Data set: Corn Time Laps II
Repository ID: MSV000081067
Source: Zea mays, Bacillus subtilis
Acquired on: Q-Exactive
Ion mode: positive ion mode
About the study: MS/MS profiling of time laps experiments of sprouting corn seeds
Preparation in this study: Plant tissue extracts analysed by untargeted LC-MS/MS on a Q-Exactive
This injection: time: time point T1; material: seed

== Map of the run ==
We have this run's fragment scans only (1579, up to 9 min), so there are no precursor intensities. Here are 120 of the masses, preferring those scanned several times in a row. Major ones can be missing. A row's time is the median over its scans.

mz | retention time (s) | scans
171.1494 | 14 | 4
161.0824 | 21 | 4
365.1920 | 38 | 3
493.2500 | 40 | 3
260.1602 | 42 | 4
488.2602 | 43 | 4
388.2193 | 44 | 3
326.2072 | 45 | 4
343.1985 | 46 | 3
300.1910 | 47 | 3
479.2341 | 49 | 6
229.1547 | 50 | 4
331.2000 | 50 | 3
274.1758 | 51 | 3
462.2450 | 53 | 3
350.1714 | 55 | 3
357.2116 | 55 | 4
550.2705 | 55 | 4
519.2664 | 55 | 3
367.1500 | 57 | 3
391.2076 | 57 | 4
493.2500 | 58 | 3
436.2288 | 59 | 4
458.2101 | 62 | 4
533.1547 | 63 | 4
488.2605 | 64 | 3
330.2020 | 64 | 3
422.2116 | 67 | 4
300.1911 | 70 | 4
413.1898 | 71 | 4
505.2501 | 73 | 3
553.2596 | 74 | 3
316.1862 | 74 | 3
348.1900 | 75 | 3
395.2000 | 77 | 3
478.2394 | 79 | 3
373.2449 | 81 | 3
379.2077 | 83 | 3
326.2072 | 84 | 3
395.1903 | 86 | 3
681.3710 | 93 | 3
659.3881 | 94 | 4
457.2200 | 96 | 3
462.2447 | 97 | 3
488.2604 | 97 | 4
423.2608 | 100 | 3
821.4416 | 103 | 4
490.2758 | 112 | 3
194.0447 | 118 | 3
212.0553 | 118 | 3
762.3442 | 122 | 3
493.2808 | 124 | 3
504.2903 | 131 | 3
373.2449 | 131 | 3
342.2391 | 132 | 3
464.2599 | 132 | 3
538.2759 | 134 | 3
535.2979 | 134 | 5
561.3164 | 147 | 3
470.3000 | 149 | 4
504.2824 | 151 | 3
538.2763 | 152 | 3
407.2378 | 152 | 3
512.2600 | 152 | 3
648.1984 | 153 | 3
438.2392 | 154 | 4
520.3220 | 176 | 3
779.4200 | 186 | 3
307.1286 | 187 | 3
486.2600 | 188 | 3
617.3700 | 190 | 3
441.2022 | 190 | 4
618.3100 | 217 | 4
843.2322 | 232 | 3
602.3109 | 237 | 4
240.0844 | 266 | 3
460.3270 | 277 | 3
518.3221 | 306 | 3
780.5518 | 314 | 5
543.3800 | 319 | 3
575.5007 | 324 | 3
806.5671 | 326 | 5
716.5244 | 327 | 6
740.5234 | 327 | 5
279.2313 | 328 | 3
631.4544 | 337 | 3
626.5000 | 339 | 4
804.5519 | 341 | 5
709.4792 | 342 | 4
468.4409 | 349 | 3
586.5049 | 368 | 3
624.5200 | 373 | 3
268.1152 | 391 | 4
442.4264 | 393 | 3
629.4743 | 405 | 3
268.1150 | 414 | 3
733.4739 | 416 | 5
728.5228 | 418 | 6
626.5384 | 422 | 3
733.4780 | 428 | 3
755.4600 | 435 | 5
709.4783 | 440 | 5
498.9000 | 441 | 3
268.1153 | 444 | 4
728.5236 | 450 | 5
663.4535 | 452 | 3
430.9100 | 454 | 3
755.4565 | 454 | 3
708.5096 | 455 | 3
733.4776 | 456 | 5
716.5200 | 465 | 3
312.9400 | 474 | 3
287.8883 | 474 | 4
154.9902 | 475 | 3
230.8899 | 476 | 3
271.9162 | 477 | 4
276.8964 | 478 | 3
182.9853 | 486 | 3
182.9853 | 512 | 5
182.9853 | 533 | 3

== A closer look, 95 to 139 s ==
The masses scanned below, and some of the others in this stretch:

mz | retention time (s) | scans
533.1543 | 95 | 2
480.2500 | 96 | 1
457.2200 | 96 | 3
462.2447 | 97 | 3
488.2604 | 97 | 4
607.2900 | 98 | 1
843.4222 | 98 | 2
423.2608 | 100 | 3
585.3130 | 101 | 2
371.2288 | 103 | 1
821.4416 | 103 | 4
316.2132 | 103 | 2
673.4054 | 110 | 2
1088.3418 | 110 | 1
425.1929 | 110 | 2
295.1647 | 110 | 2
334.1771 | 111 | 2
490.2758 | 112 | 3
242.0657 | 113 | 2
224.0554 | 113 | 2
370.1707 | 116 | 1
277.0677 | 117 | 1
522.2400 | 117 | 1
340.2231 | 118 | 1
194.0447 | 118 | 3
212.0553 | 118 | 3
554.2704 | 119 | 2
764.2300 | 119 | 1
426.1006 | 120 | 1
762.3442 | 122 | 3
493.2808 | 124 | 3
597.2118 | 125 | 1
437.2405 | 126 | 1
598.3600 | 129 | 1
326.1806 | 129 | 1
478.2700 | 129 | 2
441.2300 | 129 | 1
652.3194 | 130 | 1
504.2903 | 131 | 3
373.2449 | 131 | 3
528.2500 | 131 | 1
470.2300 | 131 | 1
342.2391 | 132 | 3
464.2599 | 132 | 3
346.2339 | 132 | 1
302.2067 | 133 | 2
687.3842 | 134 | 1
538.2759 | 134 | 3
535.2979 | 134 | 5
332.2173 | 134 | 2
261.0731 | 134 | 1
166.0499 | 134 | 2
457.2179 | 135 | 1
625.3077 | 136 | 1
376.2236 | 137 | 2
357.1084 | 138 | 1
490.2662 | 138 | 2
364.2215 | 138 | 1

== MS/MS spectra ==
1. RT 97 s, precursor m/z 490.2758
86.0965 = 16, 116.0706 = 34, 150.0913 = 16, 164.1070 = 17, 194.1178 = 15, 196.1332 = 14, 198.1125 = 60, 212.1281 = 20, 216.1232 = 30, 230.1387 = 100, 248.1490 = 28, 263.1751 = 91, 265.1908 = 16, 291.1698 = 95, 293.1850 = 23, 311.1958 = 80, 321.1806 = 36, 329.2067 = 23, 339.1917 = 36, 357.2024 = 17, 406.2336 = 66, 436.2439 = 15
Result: Likely formula C22H39N3O9 ([M+H]+, ion C22H40N3O9+). Confidence 0.92. Likely class: Carboxylic acids and derivatives.
Peaks:
- m/z 436.2439 C22H34N3O6+ loss of 3 H2O
- m/z 406.2336 C21H32N3O5+
- m/z 357.2024 C17H29N2O6+
- m/z 339.1917 C17H27N2O5+
- m/z 329.2067 C16H29N2O5+
- m/z 311.1958 C16H27N2O4+
- m/z 293.1850 C16H25N2O3+
- m/z 265.1908 C15H25N2O2+
- m/z 263.1751 C15H23N2O2+
- m/z 248.1490 C11H22NO5+
- m/z 230.1387 C11H20NO4+
- m/z 216.1232 C10H18NO4+
- m/z 212.1281 C11H18NO3+
- m/z 198.1125 C10H16NO3+
- m/z 196.1332 C11H18NO2+
- m/z 194.1178 C11H16NO2+
- m/z 164.1070 C10H14NO+
- m/z 150.0913 C9H12NO+
- m/z 116.0706 C5H10NO2+
- m/z 86.0965 C5H12N+

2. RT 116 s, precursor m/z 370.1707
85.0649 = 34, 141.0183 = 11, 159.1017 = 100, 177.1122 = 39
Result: Likely formula C14H24O10 ([M+NH4]+, ion C14H28NO10+). Confidence 0.99.
Peaks:
- m/z 177.1122 C8H17O4+
- m/z 159.1017 C8H15O3+
- m/z 141.0183 C6H5O4+
- m/z 85.0649 C5H9O+

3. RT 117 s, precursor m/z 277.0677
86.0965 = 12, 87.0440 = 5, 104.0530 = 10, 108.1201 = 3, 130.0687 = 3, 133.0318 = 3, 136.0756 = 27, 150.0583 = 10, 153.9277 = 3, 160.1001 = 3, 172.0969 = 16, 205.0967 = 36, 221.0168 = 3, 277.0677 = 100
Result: Fragments with one fitting formula: 87.0440 C4H7O2+, 86.0965 C5H12N+. Formula: undetermined. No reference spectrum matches.

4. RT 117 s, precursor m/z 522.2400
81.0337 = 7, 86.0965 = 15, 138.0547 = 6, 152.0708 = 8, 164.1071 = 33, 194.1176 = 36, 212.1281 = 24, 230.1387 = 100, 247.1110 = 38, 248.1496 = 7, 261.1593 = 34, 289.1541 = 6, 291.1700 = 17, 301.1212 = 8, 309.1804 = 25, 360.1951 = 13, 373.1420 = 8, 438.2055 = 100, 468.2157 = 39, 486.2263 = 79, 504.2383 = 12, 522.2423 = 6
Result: Fragments with one fitting formula: 164.1071 C10H14NO+, 152.0708 C8H10NO2+, 86.0965 C5H12N+, 81.0337 C5H5O+. Formula: undetermined. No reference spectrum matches.

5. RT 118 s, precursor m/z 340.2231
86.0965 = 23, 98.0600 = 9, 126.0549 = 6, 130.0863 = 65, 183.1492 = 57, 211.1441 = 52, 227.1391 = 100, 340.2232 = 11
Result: Likely formula C17H29N3O4 ([M+H]+, ion C17H30N3O4+). Confidence 0.99.
Possible structures for C17H29N3O4 [M+H]+ (probability):
- 11% COC(=O)C1CCCN1C(=O)C1CCCN1C(=O)C(N)CC(C)C (in silico)
- 89% other
Peaks:
- m/z 340.2232 precursor
- m/z 227.1391 C11H19N2O3+
- m/z 211.1441 C11H19N2O2+
- m/z 183.1492 C10H19N2O+
- m/z 130.0863 C6H12NO2+
- m/z 126.0549 C6H8NO2+
- m/z 98.0600 C5H8NO+
- m/z 86.0965 C5H12N+

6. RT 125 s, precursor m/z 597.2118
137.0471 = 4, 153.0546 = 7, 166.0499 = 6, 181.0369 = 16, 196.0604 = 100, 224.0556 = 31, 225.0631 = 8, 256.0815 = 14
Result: Likely formula C23H33NO16 ([M+NH4]+, ion C23H37N2O16+). Confidence 0.98.
Peaks:
- m/z 256.0815 C11H14NO6+
- m/z 224.0556 C10H10NO5+
- m/z 196.0604 C9H10NO4+
- m/z 181.0369 C8H7NO4+•
- m/z 166.0499 C8H8NO3+
- m/z 153.0546 C8H9O3+

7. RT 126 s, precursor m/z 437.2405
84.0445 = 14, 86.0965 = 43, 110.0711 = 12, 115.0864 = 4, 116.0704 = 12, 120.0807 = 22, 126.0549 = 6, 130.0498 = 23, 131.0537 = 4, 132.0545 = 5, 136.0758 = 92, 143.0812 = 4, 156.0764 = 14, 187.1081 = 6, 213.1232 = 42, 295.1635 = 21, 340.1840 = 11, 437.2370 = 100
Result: Fragments with one fitting formula: 156.0764 C6H10N3O2+, 136.0758 C8H10NO+, 130.0498 C5H8NO3+, 120.0807 C8H10N+, 116.0704 C5H10NO2+, 110.0711 C5H8N3+, 86.0965 C5H12N+, 84.0445 C4H6NO+. Formula: undetermined. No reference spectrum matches.

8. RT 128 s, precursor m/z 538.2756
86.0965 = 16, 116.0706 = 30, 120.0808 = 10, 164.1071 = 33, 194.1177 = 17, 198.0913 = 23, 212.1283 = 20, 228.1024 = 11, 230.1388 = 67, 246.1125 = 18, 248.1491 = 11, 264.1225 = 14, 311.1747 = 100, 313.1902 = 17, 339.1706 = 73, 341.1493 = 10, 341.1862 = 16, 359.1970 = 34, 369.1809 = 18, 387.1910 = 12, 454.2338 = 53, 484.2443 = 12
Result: Likely formula C26H39N3O9 ([M+H]+, ion C26H40N3O9+). Confidence 0.76.
Possible structures for C26H39N3O9 [M+H]+ (probability):
- 10% CC(C)CC(NCC(=O)C(O)C(O)C(O)CO)C(=O)NC(Cc1ccccc1)C(=O)N1CCCC1C(=O)O (in silico)
- 90% other
Peaks:
- m/z 484.2443 C26H34N3O6+ loss of 3 H2O
- m/z 454.2338 C25H32N3O5+
- m/z 387.1910 C21H27N2O5+
- m/z 359.1970 C20H27N2O4+
- m/z 341.1862 C20H25N2O3+
- m/z 313.1902 C19H25N2O2+
- m/z 311.1747 C19H23N2O2+
- m/z 264.1225 C14H18NO4+
- m/z 248.1491 C11H22NO5+
- m/z 246.1125 C14H16NO3+
- m/z 230.1388 C11H20NO4+
- m/z 228.1024 C14H14NO2+
- m/z 212.1283 C11H18NO3+
- m/z 198.0913 C13H12NO+
- m/z 194.1177 C11H16NO2+
- m/z 164.1071 C10H14NO+
- m/z 120.0808 C8H10N+
- m/z 116.0706 C5H10NO2+
- m/z 86.0965 C5H12N+

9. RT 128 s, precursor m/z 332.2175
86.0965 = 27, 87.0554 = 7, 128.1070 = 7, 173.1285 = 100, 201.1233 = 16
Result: Likely formula C15H29N3O5 ([M+H]+, ion C15H30N3O5+). Confidence 1.00. Likely class: Carboxylic acids and derivatives.
Possible structures for C15H29N3O5 [M+H]+ (probability):
- 16% Ser-Ile-Ile, CCC(C)C(NC(=O)C(NC(=O)C(N)CO)C(C)CC)C(=O)O
- 10% Ser-Ile-Leu, CCC(C)C(NC(=O)C(N)CO)C(=O)NC(CC(C)C)C(=O)O
- 4% Ser-Leu-Leu, CC(C)CC(NC(=O)C(CC(C)C)NC(=O)C(N)CO)C(=O)O
- 4% Ser-Leu-Ile, CCC(C)C(NC(=O)C(CC(C)C)NC(=O)C(N)CO)C(=O)O
- 66% other
Peaks:
- m/z 201.1233 C9H17N2O3+
- m/z 173.1285 C8H17N2O2+
- m/z 128.1070 C7H14NO+
- m/z 87.0554 C3H7N2O+
- m/z 86.0965 C5H12N+

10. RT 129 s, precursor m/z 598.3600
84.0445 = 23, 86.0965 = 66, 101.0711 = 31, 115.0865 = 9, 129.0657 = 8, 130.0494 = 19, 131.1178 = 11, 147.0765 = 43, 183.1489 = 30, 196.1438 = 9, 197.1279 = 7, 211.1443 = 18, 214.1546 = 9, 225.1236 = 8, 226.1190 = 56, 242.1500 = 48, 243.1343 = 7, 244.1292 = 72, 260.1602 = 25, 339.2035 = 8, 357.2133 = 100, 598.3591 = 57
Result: Fragments with one fitting formula: 147.0765 C5H11N2O3+, 130.0494 C5H8NO3+, 129.0657 C5H9N2O2+, 115.0865 C5H11N2O+, 101.0711 C4H9N2O+, 86.0965 C5H12N+, 84.0445 C4H6NO+. Formula: undetermined. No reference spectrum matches.

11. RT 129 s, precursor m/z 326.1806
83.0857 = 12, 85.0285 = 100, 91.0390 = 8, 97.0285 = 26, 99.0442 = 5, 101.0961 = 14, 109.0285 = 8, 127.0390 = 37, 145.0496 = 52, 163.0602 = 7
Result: Likely formula C13H24O8 ([M+NH4]+, ion C13H28NO8+). Confidence 0.98.
Peaks:
- m/z 163.0602 C6H11O5+
- m/z 145.0496 C6H9O4+
- m/z 127.0390 C6H7O3+
- m/z 109.0285 C6H5O2+
- m/z 101.0961 C6H13O+
- m/z 99.0442 C5H7O2+
- m/z 97.0285 C5H5O2+
- m/z 91.0390 C3H7O3+
- m/z 85.0285 C4H5O2+
- m/z 83.0857 C6H11+

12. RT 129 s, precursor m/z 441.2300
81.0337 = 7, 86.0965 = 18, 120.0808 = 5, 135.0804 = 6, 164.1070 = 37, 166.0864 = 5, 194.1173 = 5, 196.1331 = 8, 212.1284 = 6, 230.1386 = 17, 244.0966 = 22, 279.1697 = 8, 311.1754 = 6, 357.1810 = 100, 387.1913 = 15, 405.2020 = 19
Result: Tentative composition C18H34N4NaO7+. Another ion of the same compound would help confirm this.

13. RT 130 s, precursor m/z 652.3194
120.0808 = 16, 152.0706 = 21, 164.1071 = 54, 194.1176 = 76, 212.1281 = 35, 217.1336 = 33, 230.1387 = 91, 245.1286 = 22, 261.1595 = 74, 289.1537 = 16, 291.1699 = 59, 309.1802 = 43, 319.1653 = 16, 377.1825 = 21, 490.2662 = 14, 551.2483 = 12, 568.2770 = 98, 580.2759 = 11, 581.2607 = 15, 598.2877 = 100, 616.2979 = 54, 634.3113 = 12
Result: Likely formula C30H45N5O11 ([M+H]+, ion C30H46N5O11+). Confidence 0.73.
Peaks:
- m/z 634.3113 C30H44N5O10+ loss of H2O
- m/z 616.2979 C30H42N5O9+ loss of 2 H2O
- m/z 598.2877 C30H40N5O8+ loss of 3 H2O
- m/z 581.2607 C30H37N4O8+
- m/z 490.2662 C24H36N5O6+
- m/z 319.1653 C17H23N2O4+
- m/z 309.1802 C16H25N2O4+
- m/z 291.1699 C16H23N2O3+
- m/z 289.1537 C16H21N2O3+
- m/z 261.1595 C15H21N2O2+
- m/z 245.1286 C14H17N2O2+
- m/z 230.1387 C11H20NO4+
- m/z 217.1336 C13H17N2O+
- m/z 212.1281 C11H18NO3+
- m/z 194.1176 C11H16NO2+
- m/z 164.1071 C10H14NO+
- m/z 152.0706 C8H10NO2+
- m/z 120.0808 C8H10N+

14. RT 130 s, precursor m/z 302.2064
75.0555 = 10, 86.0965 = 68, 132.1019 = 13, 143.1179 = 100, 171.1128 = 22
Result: Likely formula C14H27N3O4 ([M+H]+, ion C14H28N3O4+). Confidence 0.99.
Possible structures for C14H27N3O4 [M+H]+ (probability):
- 17% Gly-Ile-Ile, CCC(C)C(NC(=O)C(NC(=O)CN)C(C)CC)C(=O)O
- 5% Gly-Leu-Ile, CCC(C)C(NC(=O)C(CC(C)C)NC(=O)CN)C(=O)O
- 4% Gly-Ile-Leu, CCC(C)C(NC(=O)CN)C(=O)NC(CC(C)C)C(=O)O
- 74% other
Peaks:
- m/z 171.1128 C8H15N2O2+
- m/z 143.1179 C7H15N2O+
- m/z 132.1019 C6H14NO2+
- m/z 86.0965 C5H12N+
- m/z 75.0555 C2H7N2O+

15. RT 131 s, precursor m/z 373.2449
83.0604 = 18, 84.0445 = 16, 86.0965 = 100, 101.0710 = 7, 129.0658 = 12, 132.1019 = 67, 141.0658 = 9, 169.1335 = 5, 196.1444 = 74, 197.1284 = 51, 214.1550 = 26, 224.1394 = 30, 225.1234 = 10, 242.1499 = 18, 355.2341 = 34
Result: Likely formula C17H32N4O5 ([M+H]+, ion C17H33N4O5+). Confidence 1.00.
Possible structures for C17H32N4O5 [M+H]+ (probability):
- 13% Gln-Ile-Leu, CCC(C)C(NC(=O)C(N)CCC(N)=O)C(=O)NC(CC(C)C)C(=O)O
- 12% Gln-Leu-Leu, CC(C)CC(NC(=O)C(CC(C)C)NC(=O)C(N)CCC(N)=O)C(=O)O
- 8% Gln-Leu-Ile, CCC(C)C(NC(=O)C(CC(C)C)NC(=O)C(N)CCC(N)=O)C(=O)O
- 6% Gln-Ile-Ile, CCC(C)C(NC(=O)C(NC(=O)C(N)CCC(N)=O)C(C)CC)C(=O)O
- 61% other
Peaks:
- m/z 355.2341 C17H31N4O4+ loss of H2O
- m/z 242.1499 C11H20N3O3+
- m/z 225.1234 C11H17N2O3+
- m/z 224.1394 C11H18N3O2+
- m/z 214.1550 C10H20N3O2+
- m/z 197.1284 C10H17N2O2+
- m/z 196.1444 C10H18N3O+
- m/z 169.1335 C9H17N2O+
- m/z 141.0658 C6H9N2O2+
- m/z 132.1019 C6H14NO2+
- m/z 129.0658 C5H9N2O2+
- m/z 101.0710 C4H9N2O+
- m/z 86.0965 C5H12N+
- m/z 84.0445 C4H6NO+
- m/z 83.0604 C4H7N2+

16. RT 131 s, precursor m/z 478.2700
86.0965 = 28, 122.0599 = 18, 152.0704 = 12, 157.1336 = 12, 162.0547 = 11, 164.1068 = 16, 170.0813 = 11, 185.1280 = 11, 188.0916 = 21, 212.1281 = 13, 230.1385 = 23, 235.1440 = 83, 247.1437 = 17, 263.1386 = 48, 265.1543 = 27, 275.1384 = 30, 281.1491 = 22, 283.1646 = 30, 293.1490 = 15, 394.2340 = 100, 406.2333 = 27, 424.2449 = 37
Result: Fragments with one fitting formula: 170.0813 C8H12NO3+, 157.1336 C8H17N2O+, 86.0965 C5H12N+. Formula: undetermined. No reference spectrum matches.

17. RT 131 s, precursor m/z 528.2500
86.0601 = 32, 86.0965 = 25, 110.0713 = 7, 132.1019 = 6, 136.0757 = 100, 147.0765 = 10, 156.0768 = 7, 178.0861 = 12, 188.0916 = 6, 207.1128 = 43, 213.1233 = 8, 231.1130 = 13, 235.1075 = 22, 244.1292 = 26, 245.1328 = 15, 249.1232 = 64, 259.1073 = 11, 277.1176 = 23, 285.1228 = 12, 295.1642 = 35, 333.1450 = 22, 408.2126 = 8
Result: Tentative composition C29H35N3NaO5+. Another ion of the same compound would help confirm this. Confidence 0.74.
Peaks:
- m/z 408.2126 C23H31NNaO4+
- m/z 285.1228 C16H17N2O3+
- m/z 277.1176 C14H17N2O4+
- m/z 259.1073 C14H15N2O3+
- m/z 249.1232 C13H17N2O3+
- m/z 245.1328 C19H17+
- m/z 244.1292 C10H18N3O4+
- m/z 235.1075 C12H15N2O3+
- m/z 231.1130 C13H15N2O2+
- m/z 213.1233 C10H17N2O3+
- m/z 207.1128 C11H15N2O2+
- m/z 188.0916 C8H14NO4+
- m/z 178.0861 C10H12NO2+
- m/z 156.0768 C6H10N3O2+
- m/z 147.0765 C5H11N2O3+
- m/z 136.0757 C8H10NO+
- m/z 132.1019 C6H14NO2+
- m/z 110.0713 C5H8N3+
- m/z 86.0965 C5H12N+
- m/z 86.0601 C4H8NO+

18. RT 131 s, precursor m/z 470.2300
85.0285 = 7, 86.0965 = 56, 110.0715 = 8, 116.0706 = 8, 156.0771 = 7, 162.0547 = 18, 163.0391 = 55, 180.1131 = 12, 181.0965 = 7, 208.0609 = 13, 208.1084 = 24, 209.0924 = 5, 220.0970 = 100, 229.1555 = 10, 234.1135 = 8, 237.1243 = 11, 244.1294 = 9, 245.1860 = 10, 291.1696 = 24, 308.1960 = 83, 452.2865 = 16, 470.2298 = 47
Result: Tentatively Di-caffeoyl-spermidine, O=C(C=Cc1ccc(O)c(O)c1)NCCCCNCCCNC(=O)C=Cc1ccc(O)c(O)c1 (C25H31N3O6, [M+H]+). Confidence 0.52.
Possible structures for C25H31N3O6 [M+H]+ (probability):
- 52% Di-caffeoyl-spermidine, O=C(C=Cc1ccc(O)c(O)c1)NCCCCNCCCNC(=O)C=Cc1ccc(O)c(O)c1
- 12% NCCCCN(CCCNC(=O)C=Cc1ccc(O)c(O)c1)C(=O)C=Cc1ccc(O)c(O)c1
- 7% NCCCN(CCCCNC(=O)C=Cc1ccc(O)c(O)c1)C(=O)C=Cc1ccc(O)c(O)c1
- 5% NCCCCNCCCN(C(=O)C=Cc1ccc(O)c(O)c1)C(=O)C=Cc1ccc(O)c(O)c1
- 24% other
Peaks:
- m/z 470.2298 precursor
- m/z 308.1960 C16H26N3O3+
- m/z 291.1696 C16H23N2O3+
- m/z 245.1860 C12H25N2O3+
- m/z 244.1294 C10H18N3O4+
- m/z 237.1243 C12H17N2O3+
- m/z 234.1135 C13H16NO3+
- m/z 229.1555 C11H21N2O3+
- m/z 220.0970 C12H14NO3+
- m/z 209.0924 C10H13N2O3+
- m/z 208.1084 C10H14N3O2+
- m/z 208.0609 C10H10NO4+
- m/z 181.0965 C9H13N2O2+
- m/z 180.1131 C9H14N3O+
- m/z 163.0391 C9H7O3+
- m/z 162.0547 C9H8NO2+
- m/z 156.0771 C6H10N3O2+
- m/z 116.0706 C5H10NO2+
- m/z 110.0715 C5H8N3+
- m/z 86.0965 C5H12N+
- m/z 85.0285 C4H5O2+

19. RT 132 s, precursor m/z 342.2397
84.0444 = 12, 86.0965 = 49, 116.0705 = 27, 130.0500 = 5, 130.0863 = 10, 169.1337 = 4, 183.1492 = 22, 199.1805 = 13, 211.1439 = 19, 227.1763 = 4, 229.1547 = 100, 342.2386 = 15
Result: Likely formula C17H31N3O4 ([M+H]+, ion C17H32N3O4+). Confidence 0.92. Likely class: Carboxylic acids and derivatives.
Peaks:
- m/z 342.2386 precursor
- m/z 229.1547 C11H21N2O3+
- m/z 227.1763 C12H23N2O2+
- m/z 211.1439 C11H19N2O2+
- m/z 199.1805 C11H23N2O+
- m/z 183.1492 C10H19N2O+
- m/z 169.1337 C9H17N2O+
- m/z 130.0863 C6H12NO2+
- m/z 130.0500 C5H8NO3+
- m/z 116.0705 C5H10NO2+
- m/z 86.0965 C5H12N+
- m/z 84.0444 C4H6NO+

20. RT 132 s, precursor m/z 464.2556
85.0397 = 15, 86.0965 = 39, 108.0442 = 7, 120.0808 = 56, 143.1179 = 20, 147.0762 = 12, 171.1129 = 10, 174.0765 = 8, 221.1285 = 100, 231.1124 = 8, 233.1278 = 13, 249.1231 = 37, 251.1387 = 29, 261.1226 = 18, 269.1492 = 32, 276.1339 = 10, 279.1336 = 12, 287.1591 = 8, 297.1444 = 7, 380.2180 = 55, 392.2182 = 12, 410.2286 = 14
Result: Fragments with one fitting formula: 171.1129 C8H15N2O2+, 147.0762 C5H11N2O3+, 120.0808 C8H10N+, 86.0965 C5H12N+, 85.0397 C3H5N2O+. Formula: undetermined. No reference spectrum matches.

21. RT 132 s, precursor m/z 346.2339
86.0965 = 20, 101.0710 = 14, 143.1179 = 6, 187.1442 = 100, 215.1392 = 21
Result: Tentatively Thr-Ile-Leu, CCC(C)C(NC(=O)C(N)C(C)O)C(=O)NC(CC(C)C)C(=O)O or a related isomer (C16H31N3O5, [M+H]+). Confidence 0.51.
Possible structures for C16H31N3O5 [M+H]+ (probability):
- 9% Thr-Ile-Leu, CCC(C)C(NC(=O)C(N)C(C)O)C(=O)NC(CC(C)C)C(=O)O
- 5% Thr-Ile-Ile, CCC(C)C(NC(=O)C(NC(=O)C(N)C(C)O)C(C)CC)C(=O)O
- 5% Thr-Leu-Leu, CC(C)CC(NC(=O)C(CC(C)C)NC(=O)C(N)C(C)O)C(=O)O
- 4% Thr-Leu-Ile, CCC(C)C(NC(=O)C(CC(C)C)NC(=O)C(N)C(C)O)C(=O)O
- 77% other
Peaks:
- m/z 215.1392 C10H19N2O3+
- m/z 187.1442 C9H19N2O2+
- m/z 143.1179 C7H15N2O+
- m/z 101.0710 C4H9N2O+
- m/z 86.0965 C5H12N+

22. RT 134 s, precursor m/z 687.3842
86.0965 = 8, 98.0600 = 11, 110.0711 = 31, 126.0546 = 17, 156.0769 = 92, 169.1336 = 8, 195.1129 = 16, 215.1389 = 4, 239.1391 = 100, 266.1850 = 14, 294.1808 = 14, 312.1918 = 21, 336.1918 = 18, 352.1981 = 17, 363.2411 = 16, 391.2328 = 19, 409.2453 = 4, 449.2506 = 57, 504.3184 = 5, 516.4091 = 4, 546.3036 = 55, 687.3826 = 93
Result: Fragments with one fitting formula: 169.1336 C9H17N2O+, 110.0711 C5H8N3+, 98.0600 C5H8NO+, 86.0965 C5H12N+. Formula: undetermined. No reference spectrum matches.

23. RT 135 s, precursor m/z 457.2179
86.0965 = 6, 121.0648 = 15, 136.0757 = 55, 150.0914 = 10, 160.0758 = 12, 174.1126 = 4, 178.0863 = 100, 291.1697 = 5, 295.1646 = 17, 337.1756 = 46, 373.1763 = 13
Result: Likely formula C21H32N2O9 ([M+H]+, ion C21H33N2O9+). Confidence 0.79.
Peaks:
- m/z 373.1763 C20H25N2O5+
- m/z 337.1756 C17H25N2O5+
- m/z 295.1646 C15H23N2O4+
- m/z 291.1697 C16H23N2O3+
- m/z 178.0863 C10H12NO2+
- m/z 174.1126 C8H16NO3+
- m/z 160.0758 C10H10NO+
- m/z 150.0914 C9H12NO+
- m/z 136.0757 C8H10NO+
- m/z 121.0648 C8H9O+
- m/z 86.0965 C5H12N+

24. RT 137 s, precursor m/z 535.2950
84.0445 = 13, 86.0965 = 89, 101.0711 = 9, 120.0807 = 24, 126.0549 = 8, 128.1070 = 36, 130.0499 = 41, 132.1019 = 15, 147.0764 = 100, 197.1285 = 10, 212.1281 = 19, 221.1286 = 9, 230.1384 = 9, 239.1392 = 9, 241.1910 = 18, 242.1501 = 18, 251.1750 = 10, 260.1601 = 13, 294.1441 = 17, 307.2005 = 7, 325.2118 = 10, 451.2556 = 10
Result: Tentative composition C23H43N4O10+. Confidence 0.58.
Peaks:
- m/z 325.2118 C17H29N2O4+
- m/z 307.2005 C17H27N2O3+
- m/z 294.1441 C14H20N3O4+
- m/z 260.1601 C11H22N3O4+
- m/z 251.1750 C14H23N2O2+
- m/z 242.1501 C11H20N3O3+
- m/z 241.1910 C13H25N2O2+
- m/z 239.1392 C12H19N2O3+
- m/z 230.1384 C11H20NO4+
- m/z 221.1286 C12H17N2O2+
- m/z 212.1281 C11H18NO3+
- m/z 197.1285 C10H17N2O2+
- m/z 147.0764 C5H11N2O3+
- m/z 132.1019 C6H14NO2+
- m/z 130.0499 C5H8NO3+
- m/z 128.1070 C7H14NO+
- m/z 126.0549 C6H8NO2+
- m/z 120.0807 C8H10N+
- m/z 101.0711 C4H9N2O+
- m/z 86.0965 C5H12N+
- m/z 84.0445 C4H6NO+

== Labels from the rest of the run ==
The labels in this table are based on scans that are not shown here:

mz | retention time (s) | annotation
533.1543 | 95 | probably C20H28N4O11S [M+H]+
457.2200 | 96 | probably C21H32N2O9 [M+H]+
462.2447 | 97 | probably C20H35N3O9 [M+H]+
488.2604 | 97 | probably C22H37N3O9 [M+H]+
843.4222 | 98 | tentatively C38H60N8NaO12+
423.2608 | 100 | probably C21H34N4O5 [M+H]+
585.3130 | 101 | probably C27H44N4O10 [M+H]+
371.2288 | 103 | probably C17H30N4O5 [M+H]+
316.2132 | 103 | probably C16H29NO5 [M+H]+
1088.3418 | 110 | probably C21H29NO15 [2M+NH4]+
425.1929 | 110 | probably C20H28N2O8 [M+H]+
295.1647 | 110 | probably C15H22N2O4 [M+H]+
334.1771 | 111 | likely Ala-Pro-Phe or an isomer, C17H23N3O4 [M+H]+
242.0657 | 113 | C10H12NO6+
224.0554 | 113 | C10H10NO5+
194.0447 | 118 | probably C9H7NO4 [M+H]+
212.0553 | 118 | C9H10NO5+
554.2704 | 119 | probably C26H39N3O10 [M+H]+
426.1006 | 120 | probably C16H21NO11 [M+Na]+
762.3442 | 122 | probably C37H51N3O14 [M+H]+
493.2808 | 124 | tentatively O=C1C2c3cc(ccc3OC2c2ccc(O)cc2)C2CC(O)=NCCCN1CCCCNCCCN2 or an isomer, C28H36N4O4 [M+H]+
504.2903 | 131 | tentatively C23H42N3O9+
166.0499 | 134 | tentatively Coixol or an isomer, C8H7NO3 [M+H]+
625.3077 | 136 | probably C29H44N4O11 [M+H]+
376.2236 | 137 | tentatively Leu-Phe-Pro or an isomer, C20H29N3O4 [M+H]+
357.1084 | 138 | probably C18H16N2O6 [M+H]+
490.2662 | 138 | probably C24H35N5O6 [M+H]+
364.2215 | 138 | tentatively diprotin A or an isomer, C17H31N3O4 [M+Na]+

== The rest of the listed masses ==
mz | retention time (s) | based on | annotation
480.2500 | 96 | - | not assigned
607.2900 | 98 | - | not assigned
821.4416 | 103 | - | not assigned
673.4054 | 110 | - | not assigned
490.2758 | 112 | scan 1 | probably C22H39N3O9 [M+H]+
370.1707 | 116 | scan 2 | probably C14H24O10 [M+NH4]+
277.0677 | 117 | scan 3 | not assigned
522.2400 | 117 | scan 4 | not assigned
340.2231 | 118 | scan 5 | probably C17H29N3O4 [M+H]+
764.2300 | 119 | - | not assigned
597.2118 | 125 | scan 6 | probably C23H33NO16 [M+NH4]+
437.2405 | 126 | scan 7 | not assigned
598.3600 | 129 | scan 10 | not assigned
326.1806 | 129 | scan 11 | probably C13H24O8 [M+NH4]+
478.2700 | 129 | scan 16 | not assigned
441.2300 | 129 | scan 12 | tentatively C18H34N4NaO7+
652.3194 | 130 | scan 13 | probably C30H45N5O11 [M+H]+
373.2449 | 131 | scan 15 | probably C17H32N4O5 [M+H]+
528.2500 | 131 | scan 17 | tentatively C29H35N3NaO5+
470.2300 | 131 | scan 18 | tentatively Di-caffeoyl-spermidine, C25H31N3O6 [M+H]+
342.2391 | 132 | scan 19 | probably C17H31N3O4 [M+H]+
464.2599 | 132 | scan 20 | not assigned
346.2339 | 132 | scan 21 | tentatively Thr-Ile-Leu or an isomer, C16H31N3O5 [M+H]+
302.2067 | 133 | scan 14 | probably C14H27N3O4 [M+H]+
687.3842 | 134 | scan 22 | not assigned
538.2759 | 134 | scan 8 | probably C26H39N3O9 [M+H]+
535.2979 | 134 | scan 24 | tentatively C23H43N4O10+
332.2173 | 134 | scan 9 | probably C15H29N3O5 [M+H]+
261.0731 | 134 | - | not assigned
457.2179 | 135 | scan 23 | probably C21H32N2O9 [M+H]+